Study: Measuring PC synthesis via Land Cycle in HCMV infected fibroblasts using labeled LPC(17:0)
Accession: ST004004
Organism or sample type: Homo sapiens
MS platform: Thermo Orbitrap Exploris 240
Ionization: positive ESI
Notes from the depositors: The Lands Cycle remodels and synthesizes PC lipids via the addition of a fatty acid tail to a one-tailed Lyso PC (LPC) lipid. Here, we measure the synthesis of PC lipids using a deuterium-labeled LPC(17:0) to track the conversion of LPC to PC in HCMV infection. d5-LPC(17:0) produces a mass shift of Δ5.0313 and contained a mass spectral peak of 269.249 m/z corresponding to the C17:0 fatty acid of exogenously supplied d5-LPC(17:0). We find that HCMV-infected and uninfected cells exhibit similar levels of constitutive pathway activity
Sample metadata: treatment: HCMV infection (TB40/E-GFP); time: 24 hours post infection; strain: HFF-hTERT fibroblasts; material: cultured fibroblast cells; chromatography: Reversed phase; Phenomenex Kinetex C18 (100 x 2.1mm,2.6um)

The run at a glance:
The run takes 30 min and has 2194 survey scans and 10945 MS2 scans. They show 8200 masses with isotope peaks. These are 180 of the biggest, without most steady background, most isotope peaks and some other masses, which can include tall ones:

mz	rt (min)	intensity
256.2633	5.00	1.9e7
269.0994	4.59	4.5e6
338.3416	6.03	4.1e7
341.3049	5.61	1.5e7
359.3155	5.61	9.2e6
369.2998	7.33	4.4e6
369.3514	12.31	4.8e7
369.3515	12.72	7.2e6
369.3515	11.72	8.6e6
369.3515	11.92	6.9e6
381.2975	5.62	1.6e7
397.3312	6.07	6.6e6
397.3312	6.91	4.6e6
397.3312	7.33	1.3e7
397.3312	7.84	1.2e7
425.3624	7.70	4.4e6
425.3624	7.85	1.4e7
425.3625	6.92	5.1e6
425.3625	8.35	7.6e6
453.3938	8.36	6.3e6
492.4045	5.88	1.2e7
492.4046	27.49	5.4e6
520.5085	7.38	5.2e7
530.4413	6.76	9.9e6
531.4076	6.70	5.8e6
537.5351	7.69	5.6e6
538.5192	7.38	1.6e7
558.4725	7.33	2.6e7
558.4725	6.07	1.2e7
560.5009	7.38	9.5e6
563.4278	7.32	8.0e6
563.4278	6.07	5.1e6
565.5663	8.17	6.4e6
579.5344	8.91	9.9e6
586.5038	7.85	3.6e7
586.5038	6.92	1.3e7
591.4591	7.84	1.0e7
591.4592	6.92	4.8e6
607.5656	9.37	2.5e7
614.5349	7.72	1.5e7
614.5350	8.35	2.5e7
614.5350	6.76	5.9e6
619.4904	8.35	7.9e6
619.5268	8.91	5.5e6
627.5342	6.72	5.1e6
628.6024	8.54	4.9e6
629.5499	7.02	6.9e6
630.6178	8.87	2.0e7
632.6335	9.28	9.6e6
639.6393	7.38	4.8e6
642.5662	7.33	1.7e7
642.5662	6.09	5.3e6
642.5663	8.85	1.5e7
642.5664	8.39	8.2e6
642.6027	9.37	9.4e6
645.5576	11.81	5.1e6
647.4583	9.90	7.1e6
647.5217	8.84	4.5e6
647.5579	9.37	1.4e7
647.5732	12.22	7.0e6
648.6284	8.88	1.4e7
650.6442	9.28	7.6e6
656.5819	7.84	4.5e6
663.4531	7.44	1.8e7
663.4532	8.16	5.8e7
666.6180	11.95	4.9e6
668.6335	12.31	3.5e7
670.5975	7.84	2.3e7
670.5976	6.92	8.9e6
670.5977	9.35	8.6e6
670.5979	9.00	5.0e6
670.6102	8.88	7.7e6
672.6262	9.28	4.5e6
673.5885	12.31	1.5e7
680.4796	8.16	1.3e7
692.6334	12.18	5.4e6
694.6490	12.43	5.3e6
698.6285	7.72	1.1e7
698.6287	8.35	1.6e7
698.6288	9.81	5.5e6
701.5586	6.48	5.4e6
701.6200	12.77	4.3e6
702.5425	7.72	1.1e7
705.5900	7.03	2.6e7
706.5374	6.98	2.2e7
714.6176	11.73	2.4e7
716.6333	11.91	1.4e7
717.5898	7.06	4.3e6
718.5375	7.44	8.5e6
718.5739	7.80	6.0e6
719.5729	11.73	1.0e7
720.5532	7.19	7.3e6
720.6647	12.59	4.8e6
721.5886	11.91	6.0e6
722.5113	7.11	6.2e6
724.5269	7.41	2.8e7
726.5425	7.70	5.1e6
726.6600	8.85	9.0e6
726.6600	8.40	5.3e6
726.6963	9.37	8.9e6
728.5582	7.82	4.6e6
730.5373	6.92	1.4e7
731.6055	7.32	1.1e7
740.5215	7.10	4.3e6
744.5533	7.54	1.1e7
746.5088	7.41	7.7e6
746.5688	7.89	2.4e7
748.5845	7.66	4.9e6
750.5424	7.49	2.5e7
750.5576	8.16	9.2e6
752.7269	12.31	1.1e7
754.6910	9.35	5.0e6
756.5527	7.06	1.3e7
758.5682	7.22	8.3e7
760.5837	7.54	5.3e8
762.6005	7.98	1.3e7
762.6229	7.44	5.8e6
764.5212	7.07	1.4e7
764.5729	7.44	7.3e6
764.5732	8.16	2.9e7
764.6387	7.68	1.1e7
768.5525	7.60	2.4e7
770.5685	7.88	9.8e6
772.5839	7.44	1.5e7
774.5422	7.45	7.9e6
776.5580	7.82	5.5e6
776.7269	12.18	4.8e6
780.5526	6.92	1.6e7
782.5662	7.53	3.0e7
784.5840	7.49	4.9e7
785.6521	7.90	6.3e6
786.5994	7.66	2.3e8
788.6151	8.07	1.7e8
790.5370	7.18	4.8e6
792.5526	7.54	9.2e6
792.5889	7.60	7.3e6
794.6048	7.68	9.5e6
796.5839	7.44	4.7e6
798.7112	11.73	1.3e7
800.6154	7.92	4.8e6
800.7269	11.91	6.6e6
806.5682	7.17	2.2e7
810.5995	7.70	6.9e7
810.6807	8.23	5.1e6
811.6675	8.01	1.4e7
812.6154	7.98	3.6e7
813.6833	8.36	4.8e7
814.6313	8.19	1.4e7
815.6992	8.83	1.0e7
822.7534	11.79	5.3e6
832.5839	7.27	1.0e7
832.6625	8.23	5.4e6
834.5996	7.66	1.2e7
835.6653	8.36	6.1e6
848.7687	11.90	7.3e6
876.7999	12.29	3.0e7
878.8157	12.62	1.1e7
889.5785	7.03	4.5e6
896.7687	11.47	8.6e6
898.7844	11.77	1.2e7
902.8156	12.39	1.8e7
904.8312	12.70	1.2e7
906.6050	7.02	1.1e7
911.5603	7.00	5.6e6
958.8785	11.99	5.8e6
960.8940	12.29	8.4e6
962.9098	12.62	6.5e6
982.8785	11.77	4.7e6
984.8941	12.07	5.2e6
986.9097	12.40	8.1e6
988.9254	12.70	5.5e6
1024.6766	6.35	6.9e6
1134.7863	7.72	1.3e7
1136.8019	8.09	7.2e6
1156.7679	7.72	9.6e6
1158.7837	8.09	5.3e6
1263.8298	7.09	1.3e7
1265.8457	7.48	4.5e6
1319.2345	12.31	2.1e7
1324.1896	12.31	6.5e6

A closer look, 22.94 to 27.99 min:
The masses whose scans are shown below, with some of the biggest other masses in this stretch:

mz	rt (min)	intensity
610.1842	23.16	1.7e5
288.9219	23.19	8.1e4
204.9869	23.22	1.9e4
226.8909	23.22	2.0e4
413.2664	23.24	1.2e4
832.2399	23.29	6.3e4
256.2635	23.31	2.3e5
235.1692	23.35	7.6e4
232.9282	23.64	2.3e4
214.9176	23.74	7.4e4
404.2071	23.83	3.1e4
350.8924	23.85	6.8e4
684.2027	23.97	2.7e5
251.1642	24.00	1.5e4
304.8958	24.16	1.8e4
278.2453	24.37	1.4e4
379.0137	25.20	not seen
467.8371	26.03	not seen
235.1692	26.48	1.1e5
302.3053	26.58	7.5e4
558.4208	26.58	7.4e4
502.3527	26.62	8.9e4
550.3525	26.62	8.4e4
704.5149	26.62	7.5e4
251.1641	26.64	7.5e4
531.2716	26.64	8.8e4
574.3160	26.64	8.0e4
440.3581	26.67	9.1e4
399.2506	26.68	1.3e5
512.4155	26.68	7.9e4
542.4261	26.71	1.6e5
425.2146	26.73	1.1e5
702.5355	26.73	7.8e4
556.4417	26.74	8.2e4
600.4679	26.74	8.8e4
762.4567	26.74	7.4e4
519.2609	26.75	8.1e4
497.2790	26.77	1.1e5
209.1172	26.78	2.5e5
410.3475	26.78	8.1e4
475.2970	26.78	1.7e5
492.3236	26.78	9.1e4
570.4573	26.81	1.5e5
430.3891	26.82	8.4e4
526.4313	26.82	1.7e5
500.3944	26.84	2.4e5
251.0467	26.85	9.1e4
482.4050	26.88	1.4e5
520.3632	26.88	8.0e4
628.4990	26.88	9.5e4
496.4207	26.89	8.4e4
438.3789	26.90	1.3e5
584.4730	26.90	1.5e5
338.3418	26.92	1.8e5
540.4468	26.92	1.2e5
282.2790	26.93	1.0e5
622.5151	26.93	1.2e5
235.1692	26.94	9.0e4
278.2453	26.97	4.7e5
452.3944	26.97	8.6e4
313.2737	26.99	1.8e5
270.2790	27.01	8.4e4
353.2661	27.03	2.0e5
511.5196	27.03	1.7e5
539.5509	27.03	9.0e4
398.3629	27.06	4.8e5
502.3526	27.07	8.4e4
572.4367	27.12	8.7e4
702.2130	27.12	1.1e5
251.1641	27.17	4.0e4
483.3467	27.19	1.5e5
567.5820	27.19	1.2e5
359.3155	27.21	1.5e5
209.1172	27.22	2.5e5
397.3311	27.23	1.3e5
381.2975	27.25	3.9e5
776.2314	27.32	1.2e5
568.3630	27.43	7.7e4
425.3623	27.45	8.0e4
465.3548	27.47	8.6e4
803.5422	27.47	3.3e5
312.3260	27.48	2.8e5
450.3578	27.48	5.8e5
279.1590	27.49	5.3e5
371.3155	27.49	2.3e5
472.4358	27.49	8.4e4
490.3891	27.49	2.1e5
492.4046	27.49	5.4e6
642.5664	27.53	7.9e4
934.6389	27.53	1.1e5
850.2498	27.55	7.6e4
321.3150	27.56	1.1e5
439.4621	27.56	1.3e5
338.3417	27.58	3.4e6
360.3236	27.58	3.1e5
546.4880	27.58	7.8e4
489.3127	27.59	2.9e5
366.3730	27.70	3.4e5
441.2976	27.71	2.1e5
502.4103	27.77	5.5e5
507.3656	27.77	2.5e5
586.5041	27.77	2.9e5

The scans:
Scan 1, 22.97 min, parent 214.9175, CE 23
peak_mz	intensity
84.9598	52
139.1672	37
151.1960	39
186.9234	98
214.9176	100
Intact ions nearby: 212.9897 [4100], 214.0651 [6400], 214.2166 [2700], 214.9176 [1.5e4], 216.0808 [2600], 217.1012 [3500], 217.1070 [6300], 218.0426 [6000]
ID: Ion formula probably C5HClNaO4S+. A better scan would help confirm this.

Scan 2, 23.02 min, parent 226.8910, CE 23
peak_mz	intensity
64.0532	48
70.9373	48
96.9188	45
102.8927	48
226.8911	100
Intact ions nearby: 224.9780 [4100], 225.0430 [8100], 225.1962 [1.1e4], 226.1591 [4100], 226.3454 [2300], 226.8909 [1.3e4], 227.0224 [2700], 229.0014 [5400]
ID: Likely inorganic or metal-containing ion.

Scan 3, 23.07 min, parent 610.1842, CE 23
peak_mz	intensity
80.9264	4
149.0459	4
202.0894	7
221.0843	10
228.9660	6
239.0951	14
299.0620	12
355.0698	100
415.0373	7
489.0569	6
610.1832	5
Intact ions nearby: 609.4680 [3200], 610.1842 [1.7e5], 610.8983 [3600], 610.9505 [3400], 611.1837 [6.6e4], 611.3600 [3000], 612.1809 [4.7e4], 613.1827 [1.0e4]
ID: Likely siloxane background ion.

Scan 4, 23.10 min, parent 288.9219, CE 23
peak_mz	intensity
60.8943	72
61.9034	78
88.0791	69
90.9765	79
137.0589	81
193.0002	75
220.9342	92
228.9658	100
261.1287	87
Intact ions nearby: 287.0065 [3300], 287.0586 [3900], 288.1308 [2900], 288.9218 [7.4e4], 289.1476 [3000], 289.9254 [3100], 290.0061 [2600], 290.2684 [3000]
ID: Likely inorganic or metal-containing ion. A better scan would help confirm this.

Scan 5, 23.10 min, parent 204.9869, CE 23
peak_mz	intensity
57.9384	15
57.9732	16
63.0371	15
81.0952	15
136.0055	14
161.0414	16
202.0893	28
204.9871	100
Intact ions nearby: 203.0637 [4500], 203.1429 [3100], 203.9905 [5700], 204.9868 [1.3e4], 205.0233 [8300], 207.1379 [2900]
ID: Likely inorganic or metal-containing ion. A better scan would help confirm this.

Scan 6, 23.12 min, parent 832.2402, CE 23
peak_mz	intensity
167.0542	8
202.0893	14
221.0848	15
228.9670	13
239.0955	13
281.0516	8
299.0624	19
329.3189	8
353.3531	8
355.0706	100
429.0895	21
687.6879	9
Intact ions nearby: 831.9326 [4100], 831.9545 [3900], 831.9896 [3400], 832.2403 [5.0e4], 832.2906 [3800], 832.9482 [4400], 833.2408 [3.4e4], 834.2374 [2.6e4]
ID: Likely siloxane background ion.

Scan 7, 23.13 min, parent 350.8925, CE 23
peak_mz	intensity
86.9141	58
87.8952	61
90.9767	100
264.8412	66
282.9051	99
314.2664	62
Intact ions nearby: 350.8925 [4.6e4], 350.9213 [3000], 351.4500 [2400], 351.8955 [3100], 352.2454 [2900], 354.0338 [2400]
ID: Likely inorganic or metal-containing ion.

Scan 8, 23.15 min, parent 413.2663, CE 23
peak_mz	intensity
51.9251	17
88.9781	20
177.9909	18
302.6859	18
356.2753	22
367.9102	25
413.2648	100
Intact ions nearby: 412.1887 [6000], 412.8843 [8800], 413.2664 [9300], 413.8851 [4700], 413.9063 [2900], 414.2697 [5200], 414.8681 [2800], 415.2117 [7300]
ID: Ion formula probably C24H38NaO4+. A better scan would help confirm this. Some main peaks are unassigned, so the spectrum may be mixed. The spectrum may be mixed.

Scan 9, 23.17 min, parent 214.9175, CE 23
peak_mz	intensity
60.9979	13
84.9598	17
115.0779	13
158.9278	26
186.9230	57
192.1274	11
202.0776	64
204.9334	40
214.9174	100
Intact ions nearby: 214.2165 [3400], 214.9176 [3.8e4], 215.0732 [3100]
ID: Ion formula probably C5HClNaO4S+. A better scan would help confirm this.

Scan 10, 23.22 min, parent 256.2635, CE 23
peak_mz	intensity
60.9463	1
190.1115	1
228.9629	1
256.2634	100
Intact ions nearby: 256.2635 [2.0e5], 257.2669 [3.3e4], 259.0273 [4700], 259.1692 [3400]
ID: Ion formula probably C16H34NO+.

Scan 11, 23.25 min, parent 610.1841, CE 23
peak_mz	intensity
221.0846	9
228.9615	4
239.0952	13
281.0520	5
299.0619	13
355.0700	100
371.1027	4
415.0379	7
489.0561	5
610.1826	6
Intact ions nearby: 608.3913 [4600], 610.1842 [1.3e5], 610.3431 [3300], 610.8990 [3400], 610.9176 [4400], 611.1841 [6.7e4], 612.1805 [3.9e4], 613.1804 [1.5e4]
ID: Likely siloxane background ion.

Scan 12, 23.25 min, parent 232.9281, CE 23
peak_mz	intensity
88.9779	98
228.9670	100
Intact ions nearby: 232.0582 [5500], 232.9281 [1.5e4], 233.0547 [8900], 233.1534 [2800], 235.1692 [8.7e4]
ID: Likely inorganic or metal-containing ion. A better scan would help confirm this.

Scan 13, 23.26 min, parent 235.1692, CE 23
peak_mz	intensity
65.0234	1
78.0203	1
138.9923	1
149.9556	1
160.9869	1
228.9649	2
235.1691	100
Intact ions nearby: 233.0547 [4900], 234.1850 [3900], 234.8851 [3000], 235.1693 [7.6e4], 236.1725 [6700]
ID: Ion formula probably C15H23O2+. A better scan would help confirm this.

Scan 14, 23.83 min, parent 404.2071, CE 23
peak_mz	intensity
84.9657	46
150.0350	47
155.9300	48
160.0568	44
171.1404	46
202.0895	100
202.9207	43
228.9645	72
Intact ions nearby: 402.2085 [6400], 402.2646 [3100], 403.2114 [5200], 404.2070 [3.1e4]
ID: Ion formula probably C22H30NO6+. A better scan would help confirm this. Some main peaks are unassigned, so the spectrum may be mixed.

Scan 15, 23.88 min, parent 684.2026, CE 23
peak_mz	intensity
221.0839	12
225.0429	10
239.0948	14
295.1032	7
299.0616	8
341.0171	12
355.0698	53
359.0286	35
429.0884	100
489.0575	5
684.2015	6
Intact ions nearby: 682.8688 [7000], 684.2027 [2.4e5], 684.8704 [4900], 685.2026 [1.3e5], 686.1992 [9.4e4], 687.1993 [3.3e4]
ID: Likely siloxane background ion.

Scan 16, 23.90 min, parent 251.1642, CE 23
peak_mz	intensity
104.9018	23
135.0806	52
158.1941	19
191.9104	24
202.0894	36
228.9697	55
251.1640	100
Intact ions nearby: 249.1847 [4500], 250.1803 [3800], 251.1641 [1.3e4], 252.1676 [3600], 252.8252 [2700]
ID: Ion formula probably C15H23O3+.

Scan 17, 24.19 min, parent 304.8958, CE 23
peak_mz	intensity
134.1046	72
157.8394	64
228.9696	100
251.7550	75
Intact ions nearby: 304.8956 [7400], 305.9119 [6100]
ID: Likely inorganic or metal-containing ion.

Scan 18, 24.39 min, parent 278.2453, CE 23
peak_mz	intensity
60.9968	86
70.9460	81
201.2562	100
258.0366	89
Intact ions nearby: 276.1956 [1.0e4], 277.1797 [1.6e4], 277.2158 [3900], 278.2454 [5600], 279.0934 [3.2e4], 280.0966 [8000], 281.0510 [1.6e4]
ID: Ion formula probably C16H33NNaO+. Another ion of the same compound would help confirm this.

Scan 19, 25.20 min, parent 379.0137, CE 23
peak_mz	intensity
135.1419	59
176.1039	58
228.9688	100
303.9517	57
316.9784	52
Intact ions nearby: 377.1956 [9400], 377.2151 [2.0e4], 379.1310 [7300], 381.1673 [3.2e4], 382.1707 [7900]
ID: Likely inorganic or metal-containing ion.

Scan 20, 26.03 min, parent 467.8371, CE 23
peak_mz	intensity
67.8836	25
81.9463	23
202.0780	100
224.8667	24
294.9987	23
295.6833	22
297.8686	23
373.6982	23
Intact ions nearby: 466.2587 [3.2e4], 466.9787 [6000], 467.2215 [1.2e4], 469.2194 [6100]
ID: Likely inorganic or metal-containing ion.

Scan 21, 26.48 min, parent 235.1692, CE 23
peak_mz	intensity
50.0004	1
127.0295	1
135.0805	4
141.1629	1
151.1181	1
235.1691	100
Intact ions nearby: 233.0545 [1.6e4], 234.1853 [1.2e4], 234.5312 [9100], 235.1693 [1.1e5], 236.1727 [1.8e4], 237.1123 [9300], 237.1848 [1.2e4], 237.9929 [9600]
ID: Composition C15H23O2+; not identified further.
Peak formulas, by exact mass: m/z 135.0805 C9H11O+; m/z 235.1691 C15H23O2+ (precursor)

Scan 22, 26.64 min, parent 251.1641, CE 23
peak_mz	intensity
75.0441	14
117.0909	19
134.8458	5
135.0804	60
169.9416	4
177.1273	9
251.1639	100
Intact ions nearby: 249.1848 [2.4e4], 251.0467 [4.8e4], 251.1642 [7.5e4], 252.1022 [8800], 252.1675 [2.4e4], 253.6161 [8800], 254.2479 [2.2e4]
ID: Composition C15H23O3+; not identified further.
Peak formulas, by exact mass: m/z 75.0441 C3H7O2+; m/z 117.0909 C6H13O2+; m/z 135.0804 C9H11O+; m/z 177.1273 C12H17O+ loss of C3H6O2; m/z 251.1639 C15H23O3+ (precursor)

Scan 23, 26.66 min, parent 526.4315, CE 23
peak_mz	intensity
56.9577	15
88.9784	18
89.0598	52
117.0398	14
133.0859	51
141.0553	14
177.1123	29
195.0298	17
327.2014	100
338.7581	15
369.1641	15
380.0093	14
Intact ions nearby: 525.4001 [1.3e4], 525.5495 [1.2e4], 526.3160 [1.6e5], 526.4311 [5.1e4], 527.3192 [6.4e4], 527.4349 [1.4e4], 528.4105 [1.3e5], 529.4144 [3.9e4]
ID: Ion C27H60NO8+, likely [M+NH4]+ of C27H56O8; structure open. Likely class: Organooxygen compounds.
Peak formulas, by exact mass: m/z 141.0553 C7H9O3+; m/z 327.2014 C14H31O8+
Structure candidates for C27H56O8 [M+NH4]+, most likely first: 7% CCCCCCCCCCCC(C)OCCOCCOCCOCCOCCOCCOCCO (in silico); 7% CCCCCCCCCCCCCOCCOCCOCCOCCOCCOCCOCCO; 86% not listed

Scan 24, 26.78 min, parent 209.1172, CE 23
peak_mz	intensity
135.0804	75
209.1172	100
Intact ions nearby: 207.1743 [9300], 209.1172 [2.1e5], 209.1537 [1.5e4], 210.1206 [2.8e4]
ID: Composition C12H17O3+; not identified further.
Peak formulas, by exact mass: m/z 135.0804 C9H11O+ loss of C3H6O2; m/z 209.1172 C12H17O3+ (precursor)

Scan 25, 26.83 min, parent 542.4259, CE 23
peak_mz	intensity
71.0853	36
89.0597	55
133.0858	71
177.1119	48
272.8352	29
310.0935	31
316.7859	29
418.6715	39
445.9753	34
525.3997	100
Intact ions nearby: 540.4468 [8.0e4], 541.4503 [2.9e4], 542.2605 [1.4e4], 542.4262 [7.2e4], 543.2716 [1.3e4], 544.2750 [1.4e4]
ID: Ion C27H60NO9+, likely [M+NH4]+ of C27H56O9; structure open. Likely class: Organooxygen compounds.
Peak formulas, by exact mass: m/z 71.0853 C5H11+; m/z 89.0597 C4H9O2+; m/z 133.0858 C6H13O3+; m/z 177.1119 C8H17O4+; m/z 525.3997 C27H57O9+ loss of NH3
Structure candidates for C27H56O9 [M+NH4]+, most likely first: 29% CCCCCCCCCCCOCCOCCOCCOCCOCCOCCOCCOCCO; 71% not listed

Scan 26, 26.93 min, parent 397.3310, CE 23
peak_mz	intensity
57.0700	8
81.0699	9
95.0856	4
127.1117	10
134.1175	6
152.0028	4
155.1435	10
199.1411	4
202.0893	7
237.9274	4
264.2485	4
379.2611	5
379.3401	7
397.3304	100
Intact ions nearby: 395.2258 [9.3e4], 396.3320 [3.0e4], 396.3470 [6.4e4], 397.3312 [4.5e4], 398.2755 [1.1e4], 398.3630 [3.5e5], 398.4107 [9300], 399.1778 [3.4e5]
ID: Composition C24H45O4+; not identified further.
Peak formulas, by exact mass: m/z 57.0700 C4H9+; m/z 81.0699 C6H9+; m/z 95.0856 C7H11+; m/z 127.1117 C8H15O+; m/z 155.1435 C10H19O+; m/z 397.3304 C24H45O4+ (precursor)
Structure candidates for C24H44O4 [M+H]+, most likely first: 9% butyl (Z,12R)-12-acetyloxyoctadec-9-enoate, CCCCCCC(CC=CCCCCCCCC(=O)OCCCC)OC(C)=O; 5% CCCCC(CC)C(=O)OCC1CCC(COC(=O)C(CC)CCCC)CC1; 86% not listed

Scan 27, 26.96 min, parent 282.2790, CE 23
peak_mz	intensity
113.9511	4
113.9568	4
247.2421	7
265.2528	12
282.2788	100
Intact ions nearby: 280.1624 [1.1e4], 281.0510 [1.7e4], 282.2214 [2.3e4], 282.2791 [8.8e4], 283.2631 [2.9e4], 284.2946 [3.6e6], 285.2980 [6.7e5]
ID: Composition C18H36NO+; not identified further. May be an in-source fragment.
Peak formulas, by exact mass: m/z 247.2421 C18H31+ loss of H2O + NH3; m/z 265.2528 C18H33O+ loss of NH3; m/z 282.2788 C18H36NO+ (precursor)

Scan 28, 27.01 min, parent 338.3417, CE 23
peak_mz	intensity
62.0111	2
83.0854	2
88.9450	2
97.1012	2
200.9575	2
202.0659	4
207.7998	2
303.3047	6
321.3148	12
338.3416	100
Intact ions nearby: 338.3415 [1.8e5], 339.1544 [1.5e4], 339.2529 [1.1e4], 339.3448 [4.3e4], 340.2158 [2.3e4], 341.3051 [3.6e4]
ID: Composition C22H44NO+; not identified further.
Peak formulas, by exact mass: m/z 83.0854 C6H11+; m/z 97.1012 C7H13+; m/z 303.3047 C22H39+ loss of H2O + NH3; m/z 321.3148 C22H41O+ loss of NH3; m/z 338.3416 C22H44NO+ (precursor)

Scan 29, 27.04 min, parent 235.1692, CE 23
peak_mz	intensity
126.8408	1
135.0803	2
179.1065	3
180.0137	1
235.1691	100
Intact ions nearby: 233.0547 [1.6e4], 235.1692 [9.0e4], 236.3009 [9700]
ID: Composition C15H23O2+; not identified further.
Peak formulas, by exact mass: m/z 135.0803 C9H11O+; m/z 179.1065 C11H15O2+ loss of C4H8; m/z 235.1691 C15H23O2+ (precursor)

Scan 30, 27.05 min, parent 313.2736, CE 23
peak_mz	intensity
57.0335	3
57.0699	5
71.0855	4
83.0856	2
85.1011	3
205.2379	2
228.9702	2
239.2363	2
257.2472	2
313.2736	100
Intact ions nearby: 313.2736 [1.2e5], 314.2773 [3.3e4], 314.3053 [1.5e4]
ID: Lipid MG 16:0 (C19H38O4, [M+H-H2O]+); chains and positions are not fixed.
Peak formulas, by exact mass: m/z 57.0335 C3H5O+; m/z 57.0699 C4H9+; m/z 71.0855 C5H11+; m/z 83.0856 C6H11+; m/z 85.1011 C6H13+; m/z 239.2363 C16H31O+ loss of C3H6O2; m/z 257.2472 C16H33O2+ loss of C3H4O; m/z 313.2736 C19H37O3+ (precursor)

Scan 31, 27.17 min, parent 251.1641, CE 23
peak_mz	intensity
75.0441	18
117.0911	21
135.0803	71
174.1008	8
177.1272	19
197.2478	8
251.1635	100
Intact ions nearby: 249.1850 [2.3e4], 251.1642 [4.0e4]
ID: Composition C15H23O3+; not identified further.
Peak formulas, by exact mass: m/z 75.0441 C3H7O2+; m/z 117.0911 C6H13O2+; m/z 135.0803 C9H11O+; m/z 177.1272 C12H17O+ loss of C3H6O2; m/z 251.1635 C15H23O3+ (precursor)

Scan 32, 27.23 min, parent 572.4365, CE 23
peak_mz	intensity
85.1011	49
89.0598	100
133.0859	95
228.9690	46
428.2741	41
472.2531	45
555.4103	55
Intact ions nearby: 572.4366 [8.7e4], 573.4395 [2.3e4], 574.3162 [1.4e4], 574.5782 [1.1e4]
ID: Ion C28H62NO10+, likely [M+NH4]+ of C28H58O10; structure open.
Peak formulas, by exact mass: m/z 85.1011 C6H13+; m/z 89.0598 C4H9O2+; m/z 133.0859 C6H13O3+; m/z 555.4103 C28H59O10+ loss of NH3
Structure candidates for C28H58O10 [M+NH4]+, most likely first: 28% CCCCCCCCCCOCCOCCOCCOCCOCCOCCOCCOCCOCCO; 5% CC(C)CCCCCCCOCCOCCOCCOCCOCCOCCOCCOCCOCCO; 67% not listed

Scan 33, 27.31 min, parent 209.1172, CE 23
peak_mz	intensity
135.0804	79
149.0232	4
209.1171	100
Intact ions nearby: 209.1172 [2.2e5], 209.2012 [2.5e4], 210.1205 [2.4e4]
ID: Composition C12H17O3+; not identified further.
Peak formulas, by exact mass: m/z 135.0804 C9H11O+ loss of C3H6O2; m/z 209.1171 C12H17O3+ (precursor)

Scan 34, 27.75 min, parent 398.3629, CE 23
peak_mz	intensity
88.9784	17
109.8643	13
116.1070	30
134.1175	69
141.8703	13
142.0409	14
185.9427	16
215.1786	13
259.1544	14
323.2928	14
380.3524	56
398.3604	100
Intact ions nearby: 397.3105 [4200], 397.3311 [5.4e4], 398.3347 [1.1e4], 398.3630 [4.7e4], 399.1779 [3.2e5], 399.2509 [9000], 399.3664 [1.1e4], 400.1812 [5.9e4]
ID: Ion C24H48NO3+, likely [M+H]+ of C24H47NO3; structure open. Likely class: Fatty Acyls.
Peak formulas, by exact mass: m/z 116.1070 C6H14NO+; m/z 134.1175 C6H16NO2+; m/z 215.1786 C16H23+; m/z 380.3524 C24H46NO2+ loss of H2O; m/z 398.3604 C24H48NO3+ (precursor)

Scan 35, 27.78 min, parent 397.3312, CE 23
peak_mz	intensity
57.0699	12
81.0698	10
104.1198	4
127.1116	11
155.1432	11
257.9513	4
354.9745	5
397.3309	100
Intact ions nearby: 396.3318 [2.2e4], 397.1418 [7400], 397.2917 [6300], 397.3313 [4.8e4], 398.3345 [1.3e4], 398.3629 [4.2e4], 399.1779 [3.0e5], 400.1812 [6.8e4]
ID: Ion formula probably C24H45O4+.
Peak formulas, by exact mass: m/z 57.0699 C4H9+; m/z 81.0698 C6H9+; m/z 127.1116 C8H15O+; m/z 155.1432 C10H19O+; m/z 397.3309 C24H45O4+ (precursor)

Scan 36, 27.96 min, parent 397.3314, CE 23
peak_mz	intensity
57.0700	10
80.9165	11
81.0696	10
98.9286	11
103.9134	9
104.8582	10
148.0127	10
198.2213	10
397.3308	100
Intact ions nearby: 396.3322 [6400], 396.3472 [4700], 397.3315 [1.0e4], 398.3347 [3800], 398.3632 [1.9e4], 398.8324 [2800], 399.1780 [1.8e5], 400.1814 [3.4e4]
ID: Ion formula probably C24H45O4+. A better scan would help confirm this.

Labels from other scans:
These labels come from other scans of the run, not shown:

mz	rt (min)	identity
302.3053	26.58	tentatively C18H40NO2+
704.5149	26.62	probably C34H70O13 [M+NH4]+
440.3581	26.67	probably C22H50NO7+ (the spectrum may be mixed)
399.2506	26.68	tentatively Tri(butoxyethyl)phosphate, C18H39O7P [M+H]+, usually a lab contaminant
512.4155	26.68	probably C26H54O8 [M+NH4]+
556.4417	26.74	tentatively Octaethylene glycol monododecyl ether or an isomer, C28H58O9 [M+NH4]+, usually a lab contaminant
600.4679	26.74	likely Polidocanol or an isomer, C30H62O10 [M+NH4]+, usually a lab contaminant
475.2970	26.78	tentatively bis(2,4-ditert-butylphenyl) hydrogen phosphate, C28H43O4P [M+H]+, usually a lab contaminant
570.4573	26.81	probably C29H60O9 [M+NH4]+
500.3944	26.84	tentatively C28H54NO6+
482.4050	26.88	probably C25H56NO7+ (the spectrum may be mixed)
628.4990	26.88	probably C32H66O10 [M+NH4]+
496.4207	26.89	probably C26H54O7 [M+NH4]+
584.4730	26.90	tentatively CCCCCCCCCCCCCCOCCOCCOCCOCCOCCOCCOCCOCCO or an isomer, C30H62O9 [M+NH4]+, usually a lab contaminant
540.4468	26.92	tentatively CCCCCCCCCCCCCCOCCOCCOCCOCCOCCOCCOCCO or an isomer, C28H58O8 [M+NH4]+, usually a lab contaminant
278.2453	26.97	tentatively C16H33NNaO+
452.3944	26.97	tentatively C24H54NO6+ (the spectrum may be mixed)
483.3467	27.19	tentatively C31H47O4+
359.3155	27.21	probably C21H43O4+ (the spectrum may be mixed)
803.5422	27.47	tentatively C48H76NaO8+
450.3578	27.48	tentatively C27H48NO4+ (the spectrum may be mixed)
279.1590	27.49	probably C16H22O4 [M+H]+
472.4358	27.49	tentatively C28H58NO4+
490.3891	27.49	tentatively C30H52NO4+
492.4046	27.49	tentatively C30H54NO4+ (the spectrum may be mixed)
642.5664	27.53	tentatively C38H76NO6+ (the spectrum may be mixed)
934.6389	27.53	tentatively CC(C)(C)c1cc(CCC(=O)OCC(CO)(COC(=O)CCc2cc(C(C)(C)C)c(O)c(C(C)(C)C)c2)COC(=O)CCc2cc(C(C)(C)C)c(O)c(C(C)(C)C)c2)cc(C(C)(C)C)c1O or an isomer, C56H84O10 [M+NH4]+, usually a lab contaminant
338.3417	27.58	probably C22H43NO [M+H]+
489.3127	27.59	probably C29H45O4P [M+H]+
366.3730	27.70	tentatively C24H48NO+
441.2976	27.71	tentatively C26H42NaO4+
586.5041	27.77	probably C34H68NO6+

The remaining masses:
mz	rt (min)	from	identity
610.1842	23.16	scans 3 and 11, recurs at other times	probably a siloxane background ion (perhaps background, or a peak's tail)
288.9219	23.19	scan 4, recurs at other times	probably an inorganic or metal-containing ion (perhaps background, or a peak's tail)
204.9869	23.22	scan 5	probably an inorganic or metal-containing ion
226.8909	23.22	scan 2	probably an inorganic or metal-containing ion
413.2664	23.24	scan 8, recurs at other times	tentatively C24H38NaO4+ (the spectrum may be mixed) (perhaps background, or a peak's tail)
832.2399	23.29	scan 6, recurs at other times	probably a siloxane background ion (perhaps background, or a peak's tail)
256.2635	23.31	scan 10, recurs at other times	tentatively C16H34NO+ (perhaps background, or a peak's tail)
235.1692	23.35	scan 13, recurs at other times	tentatively C15H23O2+ (perhaps background, or a peak's tail)
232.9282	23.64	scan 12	probably an inorganic or metal-containing ion
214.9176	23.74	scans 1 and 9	tentatively C5HClNaO4S+
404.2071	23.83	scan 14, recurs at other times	tentatively C22H30NO6+ (the spectrum may be mixed) (perhaps background, or a peak's tail)
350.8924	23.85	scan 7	probably an inorganic or metal-containing ion
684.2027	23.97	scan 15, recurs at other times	probably a siloxane background ion (perhaps background, or a peak's tail)
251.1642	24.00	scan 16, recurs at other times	tentatively C15H23O3+ (perhaps background, or a peak's tail)
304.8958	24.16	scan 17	probably an inorganic or metal-containing ion
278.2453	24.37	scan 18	tentatively C16H33NNaO+
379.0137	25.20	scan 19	probably an inorganic or metal-containing ion (not in the survey scan, so doubtful)
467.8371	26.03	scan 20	probably an inorganic or metal-containing ion (not in the survey scan, so doubtful)
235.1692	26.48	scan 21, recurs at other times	C15H23O2+ (perhaps background, or a peak's tail)
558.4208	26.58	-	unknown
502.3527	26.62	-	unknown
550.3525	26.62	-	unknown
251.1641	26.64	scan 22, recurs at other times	C15H23O3+ (perhaps background, or a peak's tail)
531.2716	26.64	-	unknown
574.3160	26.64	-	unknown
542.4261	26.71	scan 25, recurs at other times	probably C27H56O9 [M+NH4]+ (perhaps background, or a peak's tail)
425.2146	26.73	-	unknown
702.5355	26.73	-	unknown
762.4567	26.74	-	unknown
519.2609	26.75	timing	probably [M+2Na-H]+ of the molecule that gives 475.2970 (C28H43O4P), usually a lab contaminant
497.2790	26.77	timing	probably [M+Na]+ of the molecule that gives 475.2970 (C28H43O4P), usually a lab contaminant
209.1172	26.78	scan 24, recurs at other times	C12H17O3+ (perhaps background, or a peak's tail)
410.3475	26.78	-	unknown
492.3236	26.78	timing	probably [M+NH4]+ of the molecule that gives 475.2970 (C28H43O4P), usually a lab contaminant
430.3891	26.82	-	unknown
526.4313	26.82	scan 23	probably C27H56O8 [M+NH4]+
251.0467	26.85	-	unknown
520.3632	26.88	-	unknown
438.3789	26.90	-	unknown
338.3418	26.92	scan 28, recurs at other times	C22H44NO+ (perhaps background, or a peak's tail)
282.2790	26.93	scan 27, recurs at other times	C18H36NO+ (perhaps background, or a peak's tail)
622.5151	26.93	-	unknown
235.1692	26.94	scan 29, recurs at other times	C15H23O2+ (perhaps background, or a peak's tail)
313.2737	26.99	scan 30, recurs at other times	MG 16:0, C19H38O4 [M+H-H2O]+ (perhaps background, or a peak's tail)
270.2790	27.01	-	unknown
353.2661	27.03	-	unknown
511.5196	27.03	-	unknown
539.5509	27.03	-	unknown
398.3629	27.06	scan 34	probably C24H47NO3 [M+H]+
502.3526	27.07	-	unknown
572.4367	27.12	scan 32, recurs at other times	probably C28H58O10 [M+NH4]+ (perhaps background, or a peak's tail)
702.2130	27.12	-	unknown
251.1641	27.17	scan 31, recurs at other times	C15H23O3+ (perhaps background, or a peak's tail)
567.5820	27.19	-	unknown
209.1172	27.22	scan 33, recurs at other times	C12H17O3+ (perhaps background, or a peak's tail)
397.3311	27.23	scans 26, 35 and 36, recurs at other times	C24H45O4+ (perhaps background, or a peak's tail)
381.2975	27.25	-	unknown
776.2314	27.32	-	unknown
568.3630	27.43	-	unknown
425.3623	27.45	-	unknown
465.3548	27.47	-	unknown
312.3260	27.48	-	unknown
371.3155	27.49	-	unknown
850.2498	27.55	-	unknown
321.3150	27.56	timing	probably [M+H-NH3]+ of the molecule that gives 338.3417 (C22H43NO)
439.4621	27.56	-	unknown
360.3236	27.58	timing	probably [M+Na]+ of the molecule that gives 338.3417 (C22H43NO)
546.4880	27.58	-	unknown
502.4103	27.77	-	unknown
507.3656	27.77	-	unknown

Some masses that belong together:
- At 26.78 min, 4 masses probably come from one molecule, tentatively bis(2,4-ditert-butylphenyl) hydrogen phosphate (C28H43O4P), usually a lab contaminant: 475.2970 [M+H]+, 497.2790 [M+Na]+, 492.3236 [M+NH4]+ and 519.2609 [M+2Na-H]+.
- At 27.58 min, 3 masses probably come from one molecule, C22H43NO: 338.3417 [M+H]+, 360.3236 [M+Na]+ and 321.3150 [M+H-NH3]+.